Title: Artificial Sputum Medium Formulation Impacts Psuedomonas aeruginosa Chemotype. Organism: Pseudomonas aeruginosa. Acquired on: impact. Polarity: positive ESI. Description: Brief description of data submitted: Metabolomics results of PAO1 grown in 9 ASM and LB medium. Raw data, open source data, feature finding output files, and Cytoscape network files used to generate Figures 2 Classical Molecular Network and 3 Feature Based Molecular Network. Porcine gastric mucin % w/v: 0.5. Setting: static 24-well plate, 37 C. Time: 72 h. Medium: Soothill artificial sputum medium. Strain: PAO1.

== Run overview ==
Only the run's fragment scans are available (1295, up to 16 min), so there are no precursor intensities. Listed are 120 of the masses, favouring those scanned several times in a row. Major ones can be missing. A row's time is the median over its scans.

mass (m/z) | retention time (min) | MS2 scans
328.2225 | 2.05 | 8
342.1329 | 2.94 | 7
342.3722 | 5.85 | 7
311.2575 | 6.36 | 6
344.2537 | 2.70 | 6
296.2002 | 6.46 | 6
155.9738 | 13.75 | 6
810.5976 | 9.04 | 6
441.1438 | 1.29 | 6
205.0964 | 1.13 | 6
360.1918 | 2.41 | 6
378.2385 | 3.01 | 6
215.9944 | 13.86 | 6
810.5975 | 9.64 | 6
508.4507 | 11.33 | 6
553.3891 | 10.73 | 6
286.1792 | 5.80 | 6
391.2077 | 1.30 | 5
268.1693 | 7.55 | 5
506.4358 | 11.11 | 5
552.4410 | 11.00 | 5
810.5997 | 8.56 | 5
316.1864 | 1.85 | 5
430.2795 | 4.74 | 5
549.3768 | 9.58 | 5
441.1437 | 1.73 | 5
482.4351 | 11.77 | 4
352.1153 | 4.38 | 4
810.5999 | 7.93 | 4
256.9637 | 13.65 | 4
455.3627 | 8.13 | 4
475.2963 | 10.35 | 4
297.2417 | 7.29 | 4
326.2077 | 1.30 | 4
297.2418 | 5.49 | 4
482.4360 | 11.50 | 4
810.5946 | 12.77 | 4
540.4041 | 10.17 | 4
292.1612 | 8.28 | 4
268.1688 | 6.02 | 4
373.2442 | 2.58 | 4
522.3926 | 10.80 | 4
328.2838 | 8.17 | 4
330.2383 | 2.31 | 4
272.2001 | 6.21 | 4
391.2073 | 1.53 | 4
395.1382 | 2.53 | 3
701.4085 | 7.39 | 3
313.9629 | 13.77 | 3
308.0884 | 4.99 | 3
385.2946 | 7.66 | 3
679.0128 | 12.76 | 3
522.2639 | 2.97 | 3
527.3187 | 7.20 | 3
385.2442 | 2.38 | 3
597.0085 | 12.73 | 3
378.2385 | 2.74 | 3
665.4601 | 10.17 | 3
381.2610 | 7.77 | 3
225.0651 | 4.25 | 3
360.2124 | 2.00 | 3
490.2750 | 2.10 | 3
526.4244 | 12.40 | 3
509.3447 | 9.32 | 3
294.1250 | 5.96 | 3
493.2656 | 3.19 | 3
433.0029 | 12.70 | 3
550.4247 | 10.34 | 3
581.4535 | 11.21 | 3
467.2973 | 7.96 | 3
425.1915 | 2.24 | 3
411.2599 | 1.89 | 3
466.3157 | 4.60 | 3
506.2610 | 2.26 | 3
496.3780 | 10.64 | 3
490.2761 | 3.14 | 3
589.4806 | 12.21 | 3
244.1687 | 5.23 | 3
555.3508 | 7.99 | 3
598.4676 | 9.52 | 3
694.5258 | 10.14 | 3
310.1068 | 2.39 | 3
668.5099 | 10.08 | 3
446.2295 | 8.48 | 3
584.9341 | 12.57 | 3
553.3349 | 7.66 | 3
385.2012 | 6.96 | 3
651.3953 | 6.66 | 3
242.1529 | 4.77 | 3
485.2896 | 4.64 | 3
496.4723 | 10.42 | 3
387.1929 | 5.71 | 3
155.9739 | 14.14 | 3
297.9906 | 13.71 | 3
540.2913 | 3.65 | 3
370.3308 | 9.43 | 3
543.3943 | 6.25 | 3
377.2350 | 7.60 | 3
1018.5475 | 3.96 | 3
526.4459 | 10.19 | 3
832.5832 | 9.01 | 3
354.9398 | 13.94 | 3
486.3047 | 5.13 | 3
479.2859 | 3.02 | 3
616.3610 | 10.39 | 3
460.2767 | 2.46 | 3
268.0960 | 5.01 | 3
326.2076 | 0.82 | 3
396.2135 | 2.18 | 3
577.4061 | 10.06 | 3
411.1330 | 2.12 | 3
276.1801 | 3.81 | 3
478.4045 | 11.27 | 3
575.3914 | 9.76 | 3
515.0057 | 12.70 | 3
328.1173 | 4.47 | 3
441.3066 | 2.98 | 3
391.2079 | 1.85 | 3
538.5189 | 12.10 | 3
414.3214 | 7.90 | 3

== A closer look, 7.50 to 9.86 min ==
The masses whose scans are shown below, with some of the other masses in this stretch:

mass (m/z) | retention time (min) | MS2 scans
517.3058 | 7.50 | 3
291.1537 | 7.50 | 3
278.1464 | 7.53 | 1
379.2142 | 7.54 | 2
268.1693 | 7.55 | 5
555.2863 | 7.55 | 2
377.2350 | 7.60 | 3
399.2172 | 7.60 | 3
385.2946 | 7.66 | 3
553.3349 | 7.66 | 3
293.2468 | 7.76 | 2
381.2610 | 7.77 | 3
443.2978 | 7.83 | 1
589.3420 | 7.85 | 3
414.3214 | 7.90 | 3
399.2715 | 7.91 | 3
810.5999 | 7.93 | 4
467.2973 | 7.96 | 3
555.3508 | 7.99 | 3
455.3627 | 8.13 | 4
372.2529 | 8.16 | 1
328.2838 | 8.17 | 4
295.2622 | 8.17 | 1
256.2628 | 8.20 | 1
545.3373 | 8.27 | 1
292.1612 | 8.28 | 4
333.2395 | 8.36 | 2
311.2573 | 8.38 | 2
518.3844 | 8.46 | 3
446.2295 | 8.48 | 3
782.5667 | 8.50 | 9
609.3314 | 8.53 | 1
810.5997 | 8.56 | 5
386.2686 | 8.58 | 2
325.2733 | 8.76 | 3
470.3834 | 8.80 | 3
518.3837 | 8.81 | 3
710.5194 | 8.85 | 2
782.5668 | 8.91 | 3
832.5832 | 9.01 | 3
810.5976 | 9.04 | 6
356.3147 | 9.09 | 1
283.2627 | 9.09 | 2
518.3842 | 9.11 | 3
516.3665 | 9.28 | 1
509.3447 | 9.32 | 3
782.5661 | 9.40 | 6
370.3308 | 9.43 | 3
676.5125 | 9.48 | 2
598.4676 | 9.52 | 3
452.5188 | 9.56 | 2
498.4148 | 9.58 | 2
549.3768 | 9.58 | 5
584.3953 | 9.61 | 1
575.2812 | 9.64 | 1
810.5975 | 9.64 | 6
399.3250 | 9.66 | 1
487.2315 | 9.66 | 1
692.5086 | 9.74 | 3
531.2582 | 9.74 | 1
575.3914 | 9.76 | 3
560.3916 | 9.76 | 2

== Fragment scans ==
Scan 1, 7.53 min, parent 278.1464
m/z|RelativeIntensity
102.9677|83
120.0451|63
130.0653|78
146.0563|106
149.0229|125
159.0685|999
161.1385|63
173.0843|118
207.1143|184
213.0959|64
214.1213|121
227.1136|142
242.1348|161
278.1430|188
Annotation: Low-mass fragments fit 161.1385 C6H17N4O+.

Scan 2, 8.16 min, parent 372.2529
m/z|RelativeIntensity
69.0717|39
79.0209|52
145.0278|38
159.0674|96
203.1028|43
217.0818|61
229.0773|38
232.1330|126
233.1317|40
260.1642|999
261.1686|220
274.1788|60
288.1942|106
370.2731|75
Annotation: Best ion formula, uncertain: C23H34NO3+. (p = 0.67).
Assigned peaks:
- 232.1330 = C14H18NO2+
- 260.1642 = C16H22NO2+
- 274.1788 = C17H24NO2+ (C6H10O lost)
- 288.1942 = C18H26NO2+ (C5H8O lost)

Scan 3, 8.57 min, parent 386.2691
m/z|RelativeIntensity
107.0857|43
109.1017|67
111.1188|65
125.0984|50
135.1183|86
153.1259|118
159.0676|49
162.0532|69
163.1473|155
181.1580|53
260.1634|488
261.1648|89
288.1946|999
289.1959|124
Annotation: Best ion formula, uncertain: C24H36NO3+. A better scan would help confirm this. (p = 0.79).
Assigned peaks:
- 107.0857 = C8H11+
- 109.1017 = C8H13+
- 163.1473 = C12H19+
- 181.1580 = C12H21O+
- 260.1634 = C16H22NO2+
- 288.1946 = C18H26NO2+ (C6H10O lost)

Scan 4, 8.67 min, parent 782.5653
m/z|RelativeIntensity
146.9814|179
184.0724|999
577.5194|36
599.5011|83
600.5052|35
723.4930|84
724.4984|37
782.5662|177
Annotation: Ion formula C42H82NNaO8P+; adduct and structure open. (p = 0.97). Likely class: Glycerophospholipids.
Assigned peaks:
- 146.9814 = C2H5NaO4P+
- 723.4930 = C39H73NaO8P+ (C3H9N lost)
- 782.5662 = precursor

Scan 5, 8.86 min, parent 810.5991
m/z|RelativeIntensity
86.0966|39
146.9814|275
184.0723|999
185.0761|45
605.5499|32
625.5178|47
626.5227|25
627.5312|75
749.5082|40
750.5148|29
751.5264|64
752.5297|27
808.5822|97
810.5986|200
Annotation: C46H85NO8P+; most likely C46H84NO8P as [M+H]+. No structure assigned. (p = 0.94). Likely class: Glycerophospholipids.
Assigned peaks:
- 184.0723 = C5H15NO4P+
- 627.5312 = C41H71O4+
- 751.5264 = C43H76O8P+ (C3H9N lost)
- 810.5986 = precursor

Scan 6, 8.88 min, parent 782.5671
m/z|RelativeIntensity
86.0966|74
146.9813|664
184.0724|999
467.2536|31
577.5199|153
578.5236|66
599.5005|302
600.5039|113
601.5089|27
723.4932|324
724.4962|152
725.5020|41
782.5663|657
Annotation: Ion formula C42H82NNaO8P+; adduct and structure open. (p = 0.97). Likely class: Glycerophospholipids.
Assigned peaks:
- 86.0966 = C5H12N+
- 146.9813 = C2H5NaO4P+
- 723.4932 = C39H73NaO8P+ (C3H9N lost)
- 782.5663 = precursor

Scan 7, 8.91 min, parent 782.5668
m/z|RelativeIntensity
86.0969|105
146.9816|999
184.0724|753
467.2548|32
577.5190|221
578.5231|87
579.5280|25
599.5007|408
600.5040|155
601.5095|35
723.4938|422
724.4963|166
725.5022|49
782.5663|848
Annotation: [M+Na]+ of PC 34:1, C42H82NO8P. (p = 0.95).
Assigned peaks:
- 86.0969 = C5H12N+
- 146.9816 = C2H5NaO4P+
- 723.4938 = C39H73NaO8P+ (C3H9N lost)
- 782.5663 = precursor

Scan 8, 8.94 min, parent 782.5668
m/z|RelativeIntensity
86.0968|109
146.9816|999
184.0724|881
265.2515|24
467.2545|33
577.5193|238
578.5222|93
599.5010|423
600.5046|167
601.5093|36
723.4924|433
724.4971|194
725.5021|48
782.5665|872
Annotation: C42H82NNaO8P+; most likely C42H82NO8P as [M+Na]+. No structure assigned. (p = 0.96). Likely class: Glycerophospholipids.
Assigned peaks:
- 86.0968 = C5H12N+
- 146.9816 = C2H5NaO4P+
- 577.5193 = C37H69O4+
- 723.4924 = C39H73NaO8P+ (C3H9N lost)
- 782.5665 = precursor

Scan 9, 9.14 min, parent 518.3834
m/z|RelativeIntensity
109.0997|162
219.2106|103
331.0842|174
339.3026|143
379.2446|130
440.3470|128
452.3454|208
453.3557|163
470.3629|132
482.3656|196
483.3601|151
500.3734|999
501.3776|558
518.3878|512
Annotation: Tentative formulas, best first: C31H52NO5+, score 0.90. Assuming C31H52NO5+: assigned ions: 500.3734 C31H50NO4+, 470.3629 C30H48NO3+, 453.3557 C27H49O5+, 379.2446 C22H35O5+, 339.3026 C25H39+, 219.2106 C16H27+. Precursor loses H2O to 500.3734.

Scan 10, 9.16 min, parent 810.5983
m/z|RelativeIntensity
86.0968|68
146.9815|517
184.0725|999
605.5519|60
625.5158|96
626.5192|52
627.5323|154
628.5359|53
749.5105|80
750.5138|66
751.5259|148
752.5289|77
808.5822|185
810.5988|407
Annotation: Ion formula C44H86NNaO8P+; adduct and structure open. (p = 0.95). Likely class: Glycerophospholipids.
Assigned peaks:
- 86.0968 = C5H12N+
- 146.9815 = C2H5NaO4P+
- 626.5192 = C35H74NNaO4P+
- 751.5259 = C41H77NaO8P+ (C3H9N lost)
- 810.5988 = precursor

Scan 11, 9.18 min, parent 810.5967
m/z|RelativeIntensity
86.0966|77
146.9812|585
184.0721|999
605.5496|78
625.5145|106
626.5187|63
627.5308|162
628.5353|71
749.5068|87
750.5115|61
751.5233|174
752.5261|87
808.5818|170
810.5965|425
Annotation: Ion formula C44H86NNaO8P+; adduct and structure open. (p = 0.95). Likely class: Glycerophospholipids.
Assigned peaks:
- 86.0966 = C5H12N+
- 146.9812 = C2H5NaO4P+
- 751.5233 = C41H77NaO8P+ (C3H9N lost)
- 810.5965 = precursor

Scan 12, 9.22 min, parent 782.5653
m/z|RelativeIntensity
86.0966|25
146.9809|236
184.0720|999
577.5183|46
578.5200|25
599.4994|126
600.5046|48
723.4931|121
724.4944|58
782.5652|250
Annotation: Ion formula C42H82NNaO8P+; adduct and structure open. (p = 0.97). Likely class: Glycerophospholipids.
Assigned peaks:
- 146.9809 = C2H5NaO4P+
- 723.4931 = C39H73NaO8P+ (C3H9N lost)
- 782.5652 = precursor

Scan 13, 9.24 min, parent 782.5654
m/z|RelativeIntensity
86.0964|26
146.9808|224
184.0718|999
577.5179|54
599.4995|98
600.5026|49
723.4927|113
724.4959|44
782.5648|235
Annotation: Ion formula C42H82NNaO8P+; adduct and structure open. (p = 0.97). Likely class: Glycerophospholipids.
Assigned peaks:
- 146.9808 = C2H5NaO4P+
- 723.4927 = C39H73NaO8P+ (C3H9N lost)
- 782.5648 = precursor

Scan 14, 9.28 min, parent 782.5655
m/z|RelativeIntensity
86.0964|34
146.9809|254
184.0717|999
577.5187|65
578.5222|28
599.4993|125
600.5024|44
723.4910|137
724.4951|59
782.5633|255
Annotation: Ion formula C42H82NNaO8P+; adduct and structure open. (p = 0.97). Likely class: Glycerophospholipids.
Assigned peaks:
- 146.9809 = C2H5NaO4P+
- 723.4910 = C39H73NaO8P+ (C3H9N lost)
- 782.5633 = precursor

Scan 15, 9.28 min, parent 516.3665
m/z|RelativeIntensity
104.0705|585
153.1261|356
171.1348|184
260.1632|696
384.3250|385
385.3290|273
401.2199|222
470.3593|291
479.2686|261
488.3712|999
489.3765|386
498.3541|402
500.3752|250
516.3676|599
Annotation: Precursor ion composition C31H50NO5+; no structure assigned.
Assigned peaks:
- 104.0705 = C4H10NO2+
- 153.1261 = C10H17O+
- 260.1632 = C16H22NO2+
- 384.3250 = C26H42NO+
- 385.3290 = C23H45O4+
- 470.3593 = C30H48NO3+ (CH2O2 lost)
- 488.3712 = C30H50NO4+ (CO lost)
- 498.3541 = C31H48NO4+ (H2O lost)
- 516.3676 = precursor

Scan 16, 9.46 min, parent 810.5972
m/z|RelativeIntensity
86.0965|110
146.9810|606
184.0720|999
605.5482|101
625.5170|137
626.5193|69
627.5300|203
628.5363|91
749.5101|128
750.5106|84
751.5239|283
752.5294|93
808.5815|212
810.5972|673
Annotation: Ion formula C44H86NNaO8P+; adduct and structure open. (p = 0.95). Likely class: Glycerophospholipids.
Assigned peaks:
- 86.0965 = C5H12N+
- 146.9810 = C2H5NaO4P+
- 626.5193 = C35H74NNaO4P+
- 751.5239 = C41H77NaO8P+ (C3H9N lost)
- 810.5972 = precursor

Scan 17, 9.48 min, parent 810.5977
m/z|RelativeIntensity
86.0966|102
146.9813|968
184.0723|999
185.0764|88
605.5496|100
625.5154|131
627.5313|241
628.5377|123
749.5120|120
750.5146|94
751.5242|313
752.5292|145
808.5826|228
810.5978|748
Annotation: Ion formula C44H86NNaO8P+; adduct and structure open. (p = 0.95). Likely class: Glycerophospholipids.
Assigned peaks:
- 86.0966 = C5H12N+
- 146.9813 = C2H5NaO4P+
- 751.5242 = C41H77NaO8P+ (C3H9N lost)
- 810.5978 = precursor

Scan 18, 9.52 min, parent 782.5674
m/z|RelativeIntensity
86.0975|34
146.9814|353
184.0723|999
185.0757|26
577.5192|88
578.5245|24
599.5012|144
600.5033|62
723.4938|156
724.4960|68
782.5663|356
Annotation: Ion formula C42H82NNaO8P+; adduct and structure open. (p = 0.97). Likely class: Glycerophospholipids.
Assigned peaks:
- 146.9814 = C2H5NaO4P+
- 577.5192 = C37H69O4+
- 723.4938 = C39H73NaO8P+ (C3H9N lost)
- 782.5663 = precursor

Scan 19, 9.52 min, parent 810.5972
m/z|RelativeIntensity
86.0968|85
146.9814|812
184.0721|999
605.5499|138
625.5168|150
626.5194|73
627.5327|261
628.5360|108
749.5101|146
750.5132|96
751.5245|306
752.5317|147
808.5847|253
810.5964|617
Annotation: Ion formula C44H86NNaO8P+; adduct and structure open. (p = 0.95). Likely class: Glycerophospholipids.
Assigned peaks:
- 86.0968 = C5H12N+
- 146.9814 = C2H5NaO4P+
- 751.5245 = C41H77NaO8P+ (C3H9N lost)
- 810.5964 = precursor

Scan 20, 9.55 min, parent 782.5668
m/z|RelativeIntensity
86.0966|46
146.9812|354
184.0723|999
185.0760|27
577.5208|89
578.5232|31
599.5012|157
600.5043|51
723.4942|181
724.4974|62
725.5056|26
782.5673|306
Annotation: Ion formula C42H82NNaO8P+; adduct and structure open. (p = 0.97). Likely class: Glycerophospholipids.
Assigned peaks:
- 86.0966 = C5H12N+
- 146.9812 = C2H5NaO4P+
- 723.4942 = C39H73NaO8P+ (C3H9N lost)
- 782.5673 = precursor

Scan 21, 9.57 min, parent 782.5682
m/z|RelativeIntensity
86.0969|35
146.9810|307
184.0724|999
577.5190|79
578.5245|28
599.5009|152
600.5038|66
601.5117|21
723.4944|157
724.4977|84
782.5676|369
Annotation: Ion formula C42H82NNaO8P+; adduct and structure open. (p = 0.97). Likely class: Glycerophospholipids.
Assigned peaks:
- 146.9810 = C2H5NaO4P+
- 577.5190 = C37H69O4+
- 723.4944 = C39H73NaO8P+ (C3H9N lost)
- 782.5676 = precursor

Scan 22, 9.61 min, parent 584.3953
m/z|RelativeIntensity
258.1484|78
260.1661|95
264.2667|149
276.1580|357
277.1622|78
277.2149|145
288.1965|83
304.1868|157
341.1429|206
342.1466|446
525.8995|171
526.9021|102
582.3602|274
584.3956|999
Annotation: Unknown.

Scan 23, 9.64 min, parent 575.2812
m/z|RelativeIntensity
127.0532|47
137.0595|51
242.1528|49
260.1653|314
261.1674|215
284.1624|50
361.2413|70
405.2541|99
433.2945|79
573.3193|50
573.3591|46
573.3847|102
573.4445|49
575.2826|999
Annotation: Low-mass fragments fit 127.0532 C10H7+.

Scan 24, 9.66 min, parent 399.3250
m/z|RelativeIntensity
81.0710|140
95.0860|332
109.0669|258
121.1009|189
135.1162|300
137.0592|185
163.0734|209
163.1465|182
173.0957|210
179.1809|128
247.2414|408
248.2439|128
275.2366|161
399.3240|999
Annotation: Ion formula C27H43O2+; adduct and structure open.

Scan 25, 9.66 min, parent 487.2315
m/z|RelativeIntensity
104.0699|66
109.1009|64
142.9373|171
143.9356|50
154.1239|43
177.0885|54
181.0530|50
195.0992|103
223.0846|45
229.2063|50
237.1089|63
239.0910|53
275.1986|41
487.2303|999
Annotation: Low-mass fragments fit 109.1009 C8H13+, 104.0699 C4H10NO2+.

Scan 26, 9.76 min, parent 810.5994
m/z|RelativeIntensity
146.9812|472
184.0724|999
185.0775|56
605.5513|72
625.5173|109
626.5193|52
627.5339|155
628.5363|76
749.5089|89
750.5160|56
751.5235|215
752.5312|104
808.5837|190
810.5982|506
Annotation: Ion formula C44H86NNaO8P+; adduct and structure open. (p = 0.95). Likely class: Glycerophospholipids.
Assigned peaks:
- 146.9812 = C2H5NaO4P+
- 751.5235 = C41H77NaO8P+ (C3H9N lost)
- 810.5982 = precursor

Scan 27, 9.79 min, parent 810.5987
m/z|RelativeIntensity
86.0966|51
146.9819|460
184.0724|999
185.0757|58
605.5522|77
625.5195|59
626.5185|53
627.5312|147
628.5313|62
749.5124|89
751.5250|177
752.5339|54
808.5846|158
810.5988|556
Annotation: Ion formula C44H86NNaO8P+; adduct and structure open. (p = 0.95). Likely class: Glycerophospholipids.
Assigned peaks:
- 86.0966 = C5H12N+
- 146.9819 = C2H5NaO4P+
- 625.5195 = C41H69O4+
- 751.5250 = C41H77NaO8P+ (C3H9N lost)
- 810.5988 = precursor

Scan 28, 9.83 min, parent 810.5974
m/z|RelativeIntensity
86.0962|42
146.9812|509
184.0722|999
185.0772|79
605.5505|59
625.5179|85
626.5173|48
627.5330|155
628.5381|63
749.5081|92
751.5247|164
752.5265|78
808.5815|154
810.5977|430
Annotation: Ion formula C44H86NNaO8P+; adduct and structure open. (p = 0.95). Likely class: Glycerophospholipids.
Assigned peaks:
- 86.0962 = C5H12N+
- 146.9812 = C2H5NaO4P+
- 605.5505 = C39H73O4+
- 751.5247 = C41H77NaO8P+ (C3H9N lost)
- 810.5977 = precursor

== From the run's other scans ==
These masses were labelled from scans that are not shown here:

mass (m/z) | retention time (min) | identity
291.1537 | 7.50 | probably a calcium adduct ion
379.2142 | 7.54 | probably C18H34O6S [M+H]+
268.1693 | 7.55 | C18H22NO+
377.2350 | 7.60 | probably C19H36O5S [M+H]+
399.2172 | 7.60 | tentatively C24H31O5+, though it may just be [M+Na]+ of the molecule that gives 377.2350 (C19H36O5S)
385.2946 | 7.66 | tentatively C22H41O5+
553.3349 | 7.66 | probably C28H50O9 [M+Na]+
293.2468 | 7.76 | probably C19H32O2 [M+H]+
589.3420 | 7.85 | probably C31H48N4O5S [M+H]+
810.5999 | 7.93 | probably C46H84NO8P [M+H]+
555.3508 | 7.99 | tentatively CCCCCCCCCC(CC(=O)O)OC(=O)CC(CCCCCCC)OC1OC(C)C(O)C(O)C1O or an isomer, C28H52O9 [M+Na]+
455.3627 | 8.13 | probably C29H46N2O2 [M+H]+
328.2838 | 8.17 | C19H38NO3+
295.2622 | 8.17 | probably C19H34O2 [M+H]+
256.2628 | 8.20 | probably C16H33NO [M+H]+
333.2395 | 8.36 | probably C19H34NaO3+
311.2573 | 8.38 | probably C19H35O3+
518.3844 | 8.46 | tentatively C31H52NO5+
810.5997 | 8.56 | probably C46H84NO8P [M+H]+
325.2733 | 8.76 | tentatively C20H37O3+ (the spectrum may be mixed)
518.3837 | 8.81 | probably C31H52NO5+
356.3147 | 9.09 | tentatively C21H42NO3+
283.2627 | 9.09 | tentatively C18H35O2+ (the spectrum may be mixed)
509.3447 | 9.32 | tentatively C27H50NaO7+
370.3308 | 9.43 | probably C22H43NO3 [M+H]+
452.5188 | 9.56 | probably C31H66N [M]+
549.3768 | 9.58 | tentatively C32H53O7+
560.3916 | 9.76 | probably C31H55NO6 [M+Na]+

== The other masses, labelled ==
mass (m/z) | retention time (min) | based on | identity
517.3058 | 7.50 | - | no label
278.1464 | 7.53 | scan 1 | no label
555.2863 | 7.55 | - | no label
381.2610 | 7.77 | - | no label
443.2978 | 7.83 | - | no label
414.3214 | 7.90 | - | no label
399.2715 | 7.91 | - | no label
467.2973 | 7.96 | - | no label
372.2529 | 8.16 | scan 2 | tentatively C23H34NO3+
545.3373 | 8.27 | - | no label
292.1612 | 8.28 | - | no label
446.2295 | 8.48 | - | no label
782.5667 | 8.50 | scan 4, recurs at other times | C42H82NNaO8P+ (perhaps background, or a peak's tail)
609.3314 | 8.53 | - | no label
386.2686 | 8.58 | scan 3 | tentatively C24H36NO3+
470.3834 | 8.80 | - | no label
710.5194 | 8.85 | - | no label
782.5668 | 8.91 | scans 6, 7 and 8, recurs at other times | PC 34:1, C42H82NO8P [M+Na]+ (perhaps background, or a peak's tail)
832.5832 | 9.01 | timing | probably [M+Na]+ of the molecule that gives 810.5976 (C46H84NO8P)
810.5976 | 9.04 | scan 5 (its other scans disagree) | probably C46H84NO8P [M+H]+
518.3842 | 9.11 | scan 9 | no label
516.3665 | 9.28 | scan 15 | C31H50NO5+
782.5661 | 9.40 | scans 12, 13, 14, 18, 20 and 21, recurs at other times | C42H82NNaO8P+ (perhaps background, or a peak's tail)
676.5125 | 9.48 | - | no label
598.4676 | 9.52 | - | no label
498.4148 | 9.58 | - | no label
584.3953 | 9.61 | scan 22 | no label
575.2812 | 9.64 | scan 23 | no label
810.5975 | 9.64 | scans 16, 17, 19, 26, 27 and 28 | C44H86NNaO8P+
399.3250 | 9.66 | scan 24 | probably C27H43O2+
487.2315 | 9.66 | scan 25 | no label
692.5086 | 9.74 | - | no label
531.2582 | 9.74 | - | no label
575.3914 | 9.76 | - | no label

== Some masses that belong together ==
- At 9.04 min, 2 masses probably come from one molecule, C46H84NO8P: 810.5976 [M+H]+ and 832.5832 [M+Na]+.